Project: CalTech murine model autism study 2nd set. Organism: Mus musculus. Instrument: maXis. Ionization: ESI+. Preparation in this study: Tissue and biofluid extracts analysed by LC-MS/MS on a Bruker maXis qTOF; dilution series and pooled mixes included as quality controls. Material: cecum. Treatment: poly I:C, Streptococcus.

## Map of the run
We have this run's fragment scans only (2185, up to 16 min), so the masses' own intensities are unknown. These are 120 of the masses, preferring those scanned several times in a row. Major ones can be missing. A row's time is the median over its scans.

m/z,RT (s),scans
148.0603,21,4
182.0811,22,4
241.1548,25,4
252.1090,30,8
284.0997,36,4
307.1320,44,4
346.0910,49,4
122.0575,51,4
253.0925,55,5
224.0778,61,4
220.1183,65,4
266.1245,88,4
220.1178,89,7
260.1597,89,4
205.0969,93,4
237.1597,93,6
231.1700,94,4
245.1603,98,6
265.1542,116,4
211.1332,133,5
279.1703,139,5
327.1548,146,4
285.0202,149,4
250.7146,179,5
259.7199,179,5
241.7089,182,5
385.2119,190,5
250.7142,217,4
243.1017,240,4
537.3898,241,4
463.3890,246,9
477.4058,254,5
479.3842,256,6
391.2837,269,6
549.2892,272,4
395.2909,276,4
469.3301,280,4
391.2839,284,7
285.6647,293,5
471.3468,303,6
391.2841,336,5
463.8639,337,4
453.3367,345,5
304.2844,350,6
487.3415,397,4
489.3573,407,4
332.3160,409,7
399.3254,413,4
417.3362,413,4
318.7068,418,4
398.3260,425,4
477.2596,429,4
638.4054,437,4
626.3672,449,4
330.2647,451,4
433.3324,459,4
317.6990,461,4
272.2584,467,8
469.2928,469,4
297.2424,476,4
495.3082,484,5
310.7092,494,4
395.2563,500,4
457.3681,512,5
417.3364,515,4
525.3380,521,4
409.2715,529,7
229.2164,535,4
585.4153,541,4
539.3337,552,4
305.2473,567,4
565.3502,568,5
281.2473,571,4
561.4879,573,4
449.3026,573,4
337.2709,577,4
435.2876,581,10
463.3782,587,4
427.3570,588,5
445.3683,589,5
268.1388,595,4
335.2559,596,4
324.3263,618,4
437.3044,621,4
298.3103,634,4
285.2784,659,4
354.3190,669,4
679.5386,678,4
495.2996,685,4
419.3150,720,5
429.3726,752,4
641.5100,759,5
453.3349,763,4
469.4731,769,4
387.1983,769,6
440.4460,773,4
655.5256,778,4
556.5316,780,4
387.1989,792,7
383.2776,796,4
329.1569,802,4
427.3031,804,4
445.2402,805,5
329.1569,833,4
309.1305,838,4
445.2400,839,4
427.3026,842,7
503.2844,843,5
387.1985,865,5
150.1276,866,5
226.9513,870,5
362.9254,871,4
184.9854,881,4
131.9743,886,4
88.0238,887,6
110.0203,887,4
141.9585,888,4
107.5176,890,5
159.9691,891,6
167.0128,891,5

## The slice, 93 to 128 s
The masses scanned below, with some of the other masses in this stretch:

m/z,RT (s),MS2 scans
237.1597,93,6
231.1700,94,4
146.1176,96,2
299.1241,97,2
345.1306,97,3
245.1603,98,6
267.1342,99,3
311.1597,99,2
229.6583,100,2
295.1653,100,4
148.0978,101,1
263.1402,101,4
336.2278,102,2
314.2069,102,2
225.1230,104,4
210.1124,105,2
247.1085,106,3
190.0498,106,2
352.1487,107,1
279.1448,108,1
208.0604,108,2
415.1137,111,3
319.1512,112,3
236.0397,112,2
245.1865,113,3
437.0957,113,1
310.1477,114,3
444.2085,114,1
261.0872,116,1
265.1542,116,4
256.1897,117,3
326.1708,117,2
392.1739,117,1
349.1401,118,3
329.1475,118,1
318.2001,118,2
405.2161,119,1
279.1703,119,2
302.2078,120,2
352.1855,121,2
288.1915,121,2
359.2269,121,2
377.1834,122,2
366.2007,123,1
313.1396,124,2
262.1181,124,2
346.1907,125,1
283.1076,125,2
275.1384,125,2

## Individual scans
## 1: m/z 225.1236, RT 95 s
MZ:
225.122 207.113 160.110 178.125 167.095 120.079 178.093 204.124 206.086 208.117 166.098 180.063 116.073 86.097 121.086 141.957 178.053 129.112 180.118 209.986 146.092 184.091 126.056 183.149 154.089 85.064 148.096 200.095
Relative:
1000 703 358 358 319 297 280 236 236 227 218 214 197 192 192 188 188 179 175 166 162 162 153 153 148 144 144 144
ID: Ion C11H17N2O3+, likely [M+H]+ of C11H16N2O3; structure open.

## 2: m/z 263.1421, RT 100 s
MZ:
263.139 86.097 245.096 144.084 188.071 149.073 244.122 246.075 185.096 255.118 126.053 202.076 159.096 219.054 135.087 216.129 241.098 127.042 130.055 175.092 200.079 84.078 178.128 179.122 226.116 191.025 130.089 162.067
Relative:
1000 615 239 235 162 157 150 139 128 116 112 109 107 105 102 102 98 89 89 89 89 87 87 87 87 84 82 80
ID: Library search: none. No confident formula. Mass differences fit C6H6 to 185.096. Low-mass fragments fit 86.097 C5H12N+. Commonly read as 86.097 (leucine or isoleucine immonium), though other structures fit.

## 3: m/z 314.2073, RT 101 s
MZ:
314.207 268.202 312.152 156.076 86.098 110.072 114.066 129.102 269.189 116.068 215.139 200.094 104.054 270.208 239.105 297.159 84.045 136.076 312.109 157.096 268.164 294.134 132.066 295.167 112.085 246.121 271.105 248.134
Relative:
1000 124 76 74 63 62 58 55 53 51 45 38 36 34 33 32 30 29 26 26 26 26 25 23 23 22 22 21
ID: Tentative composition C15H28N3O4+. This spectrum alone may not be enough to confirm it.

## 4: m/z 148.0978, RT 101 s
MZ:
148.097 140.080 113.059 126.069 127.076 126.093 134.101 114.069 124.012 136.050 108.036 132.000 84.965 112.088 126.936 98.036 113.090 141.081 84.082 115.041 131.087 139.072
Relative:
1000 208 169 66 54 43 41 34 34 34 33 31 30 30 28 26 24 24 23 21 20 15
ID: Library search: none. No confident formula. Mass differences fit CH2O2 + H2O to 84.082. Low-mass fragments fit 84.082 C5H10N+.

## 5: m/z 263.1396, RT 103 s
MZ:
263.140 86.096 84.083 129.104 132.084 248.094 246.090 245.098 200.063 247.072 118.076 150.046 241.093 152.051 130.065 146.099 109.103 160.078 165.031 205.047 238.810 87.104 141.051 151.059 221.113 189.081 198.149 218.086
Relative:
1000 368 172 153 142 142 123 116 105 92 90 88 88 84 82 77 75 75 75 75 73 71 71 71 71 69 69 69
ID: Tentative composition C14H19N2O3+.

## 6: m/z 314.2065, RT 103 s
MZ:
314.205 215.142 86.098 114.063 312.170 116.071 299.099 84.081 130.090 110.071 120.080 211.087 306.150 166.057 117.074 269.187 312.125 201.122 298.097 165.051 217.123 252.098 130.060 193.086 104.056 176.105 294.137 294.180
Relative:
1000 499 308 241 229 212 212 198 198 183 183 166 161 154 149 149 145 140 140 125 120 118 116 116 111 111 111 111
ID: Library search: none. No confident formula. Mass differences fit CH3NO to 269.187. Low-mass fragments fit 116.071 C5H10NO2+, 86.098 C5H12N+, 84.081 C5H10N+. Commonly read as 86.098 (leucine or isoleucine immonium), 84.081 (lysine or pipecolate immonium), though other structures fit.

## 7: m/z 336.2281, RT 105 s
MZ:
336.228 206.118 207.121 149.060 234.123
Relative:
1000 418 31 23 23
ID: Ion C18H30N3O3+, likely [M+H]+ of C18H29N3O3; structure open. Estimated probability 0.97. Class: Phenols.
Peaks:
  149.060: C9H9O2+
  206.118: C12H16NO2+
  234.123: C12H16N3O2+
  336.228: C18H30N3O3+ precursor
Ranked candidates for C18H29N3O3 [M+H]+:
  CC(=O)NCCCCNCCCNC(=O)CCc1ccc(O)cc1 (in silico) 22%
  none of these 78%

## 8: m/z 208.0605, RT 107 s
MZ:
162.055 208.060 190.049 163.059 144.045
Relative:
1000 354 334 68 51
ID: Composition C10H10NO4+; not identified further. Estimated probability 1.00.
Peaks:
  144.045: C9H6NO+
  162.055: C9H8NO2+
  190.049: C10H8NO3+
  208.060: C10H10NO4+ precursor

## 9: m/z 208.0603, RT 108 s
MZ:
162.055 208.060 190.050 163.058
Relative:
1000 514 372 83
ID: Composition C10H10NO4+; not identified further. Estimated probability 1.00.
Peaks:
  162.055: C9H8NO2+
  190.050: C10H8NO3+
  208.060: C10H10NO4+ precursor

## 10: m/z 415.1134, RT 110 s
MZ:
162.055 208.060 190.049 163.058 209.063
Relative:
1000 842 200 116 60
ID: Composition C20H19N2O8+; not identified further. Estimated probability 0.98.
Peaks:
  162.055: C9H8NO2+
  190.049: C10H8NO3+
  208.060: C10H10NO4+

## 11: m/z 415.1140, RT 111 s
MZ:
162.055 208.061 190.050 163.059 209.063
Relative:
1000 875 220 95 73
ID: Composition C20H19N2O8+; not identified further. Estimated probability 0.98.
Peaks:
  162.055: C9H8NO2+
  190.050: C10H8NO3+
  208.061: C10H10NO4+

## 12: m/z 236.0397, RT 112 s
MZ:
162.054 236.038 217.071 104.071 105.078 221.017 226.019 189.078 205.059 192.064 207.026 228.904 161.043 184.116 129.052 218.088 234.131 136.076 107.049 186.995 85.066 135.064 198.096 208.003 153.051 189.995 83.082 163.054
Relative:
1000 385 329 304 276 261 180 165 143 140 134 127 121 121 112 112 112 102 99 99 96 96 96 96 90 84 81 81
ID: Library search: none. No confident formula.

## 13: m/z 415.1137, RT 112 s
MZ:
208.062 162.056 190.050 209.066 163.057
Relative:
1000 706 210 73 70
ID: Composition C20H19N2O8+; not identified further. Estimated probability 0.98.
Peaks:
  162.056: C9H8NO2+
  190.050: C10H8NO3+
  208.062: C10H10NO4+

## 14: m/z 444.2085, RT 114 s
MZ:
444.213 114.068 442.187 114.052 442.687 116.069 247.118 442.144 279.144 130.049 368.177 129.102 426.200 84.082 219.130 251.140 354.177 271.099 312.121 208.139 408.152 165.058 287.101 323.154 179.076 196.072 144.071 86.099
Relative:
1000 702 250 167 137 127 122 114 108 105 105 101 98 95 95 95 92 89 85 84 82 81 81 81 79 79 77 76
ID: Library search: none. No confident formula. Mass differences fit H2O to 426.200. Low-mass fragments fit 84.082 C5H10N+.

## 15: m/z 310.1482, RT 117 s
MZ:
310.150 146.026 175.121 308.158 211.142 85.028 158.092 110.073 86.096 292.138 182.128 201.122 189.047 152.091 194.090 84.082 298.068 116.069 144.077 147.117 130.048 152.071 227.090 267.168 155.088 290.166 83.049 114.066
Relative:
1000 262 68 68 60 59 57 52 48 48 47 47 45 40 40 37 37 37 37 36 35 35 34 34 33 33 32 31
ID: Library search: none. No confident formula. Mass differences fit H2O to 292.138. Low-mass fragments fit 147.117 C11H15+, 86.096 C5H12N+. Commonly read as 86.096 (leucine or isoleucine immonium), though other structures fit.

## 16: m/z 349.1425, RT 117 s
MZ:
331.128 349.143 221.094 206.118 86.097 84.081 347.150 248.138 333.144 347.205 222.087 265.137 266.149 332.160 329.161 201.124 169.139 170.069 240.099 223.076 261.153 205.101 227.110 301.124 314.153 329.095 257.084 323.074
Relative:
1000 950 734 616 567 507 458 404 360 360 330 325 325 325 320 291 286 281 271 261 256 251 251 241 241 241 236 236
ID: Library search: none. No confident formula. Low-mass fragments fit 86.097 C5H12N+, 84.081 C5H10N+. Commonly read as 86.097 (leucine or isoleucine immonium), 84.081 (lysine or pipecolate immonium), though other structures fit.

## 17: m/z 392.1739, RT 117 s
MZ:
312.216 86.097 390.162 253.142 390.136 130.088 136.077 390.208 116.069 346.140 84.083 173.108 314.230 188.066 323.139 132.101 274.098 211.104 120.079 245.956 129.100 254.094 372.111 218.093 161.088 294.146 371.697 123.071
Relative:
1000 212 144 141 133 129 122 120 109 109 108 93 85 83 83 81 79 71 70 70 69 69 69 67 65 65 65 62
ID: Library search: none. No confident formula. Mass differences fit SO3 to 312.216. Low-mass fragments fit 136.077 C8H10NO+, 130.088 C6H12NO2+, 86.097 C5H12N+. Commonly read as 86.097 (leucine or isoleucine immonium), though other structures fit.

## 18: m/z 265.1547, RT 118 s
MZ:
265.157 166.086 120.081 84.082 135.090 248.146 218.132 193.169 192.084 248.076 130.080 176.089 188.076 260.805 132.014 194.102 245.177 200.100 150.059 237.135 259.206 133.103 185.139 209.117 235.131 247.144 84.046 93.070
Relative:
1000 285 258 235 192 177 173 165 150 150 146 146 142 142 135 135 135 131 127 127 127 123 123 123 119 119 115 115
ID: Tentative composition C14H21N2O3+.

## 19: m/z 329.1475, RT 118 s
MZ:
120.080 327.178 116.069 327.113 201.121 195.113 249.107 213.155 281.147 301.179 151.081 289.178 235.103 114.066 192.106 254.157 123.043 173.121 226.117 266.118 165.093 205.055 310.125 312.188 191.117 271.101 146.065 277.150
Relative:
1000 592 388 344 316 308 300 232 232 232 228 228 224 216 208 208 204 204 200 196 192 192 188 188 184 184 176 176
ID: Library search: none. No confident formula. Low-mass fragments fit 165.093 C10H13O2+.

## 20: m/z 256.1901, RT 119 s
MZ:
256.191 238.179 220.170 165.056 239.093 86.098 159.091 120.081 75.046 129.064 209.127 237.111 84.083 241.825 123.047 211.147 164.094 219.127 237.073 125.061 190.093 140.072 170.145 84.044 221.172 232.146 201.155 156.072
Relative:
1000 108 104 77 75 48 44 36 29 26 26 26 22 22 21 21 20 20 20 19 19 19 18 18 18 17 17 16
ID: Tentative composition C14H26NO3+. A better scan would help confirm this.

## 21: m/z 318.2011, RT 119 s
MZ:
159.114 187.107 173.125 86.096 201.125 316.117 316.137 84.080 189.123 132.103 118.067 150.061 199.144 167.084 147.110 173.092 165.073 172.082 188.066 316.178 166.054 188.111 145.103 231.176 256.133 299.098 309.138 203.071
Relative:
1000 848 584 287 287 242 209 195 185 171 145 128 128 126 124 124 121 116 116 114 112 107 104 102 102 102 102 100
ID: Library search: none. No confident formula. Low-mass fragments fit 86.096 C5H12N+, 84.080 C5H10N+. Commonly read as 86.096 (leucine or isoleucine immonium), 84.080 (lysine or pipecolate immonium), though other structures fit.

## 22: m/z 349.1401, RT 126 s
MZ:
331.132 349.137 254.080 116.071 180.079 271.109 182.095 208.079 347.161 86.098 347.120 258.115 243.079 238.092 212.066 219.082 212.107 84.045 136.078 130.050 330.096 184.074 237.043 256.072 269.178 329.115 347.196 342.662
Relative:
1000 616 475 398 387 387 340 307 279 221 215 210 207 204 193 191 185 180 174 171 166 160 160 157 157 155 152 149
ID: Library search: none. No confident formula. Low-mass fragments fit 130.050 C5H8NO3+, 116.071 C5H10NO2+, 84.045 C4H6NO+. Commonly read as 84.045 (glutamate or glutamine fragment), though other structures fit.

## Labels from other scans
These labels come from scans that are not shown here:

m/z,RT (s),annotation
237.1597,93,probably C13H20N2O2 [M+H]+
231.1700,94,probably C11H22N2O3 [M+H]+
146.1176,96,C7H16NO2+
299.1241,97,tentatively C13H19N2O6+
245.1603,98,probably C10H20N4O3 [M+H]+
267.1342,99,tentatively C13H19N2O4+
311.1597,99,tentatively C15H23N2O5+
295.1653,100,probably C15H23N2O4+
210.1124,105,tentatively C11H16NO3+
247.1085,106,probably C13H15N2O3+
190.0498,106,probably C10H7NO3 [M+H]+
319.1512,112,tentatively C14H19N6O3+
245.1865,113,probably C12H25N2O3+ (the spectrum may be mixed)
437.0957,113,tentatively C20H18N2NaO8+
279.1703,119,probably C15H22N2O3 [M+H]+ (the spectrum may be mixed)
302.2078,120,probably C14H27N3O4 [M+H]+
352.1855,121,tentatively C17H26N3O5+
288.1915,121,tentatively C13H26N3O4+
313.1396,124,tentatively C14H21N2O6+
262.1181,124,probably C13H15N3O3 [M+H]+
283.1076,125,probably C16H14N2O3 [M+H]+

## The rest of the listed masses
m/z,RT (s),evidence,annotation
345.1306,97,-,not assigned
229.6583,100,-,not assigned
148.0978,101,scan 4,not assigned
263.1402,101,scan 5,tentatively C14H19N2O3+
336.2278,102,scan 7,probably C18H29N3O3 [M+H]+
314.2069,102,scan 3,tentatively C15H28N3O4+
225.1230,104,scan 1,probably C11H16N2O3 [M+H]+
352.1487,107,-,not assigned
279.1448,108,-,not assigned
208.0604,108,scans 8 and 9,C10H10NO4+
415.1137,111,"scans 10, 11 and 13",C20H19N2O8+
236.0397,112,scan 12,not assigned
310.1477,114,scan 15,not assigned
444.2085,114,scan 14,not assigned
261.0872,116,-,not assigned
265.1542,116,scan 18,tentatively C14H21N2O3+
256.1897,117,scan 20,tentatively C14H26NO3+
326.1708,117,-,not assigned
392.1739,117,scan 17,not assigned
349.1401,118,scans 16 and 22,not assigned
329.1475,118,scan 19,not assigned
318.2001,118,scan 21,not assigned
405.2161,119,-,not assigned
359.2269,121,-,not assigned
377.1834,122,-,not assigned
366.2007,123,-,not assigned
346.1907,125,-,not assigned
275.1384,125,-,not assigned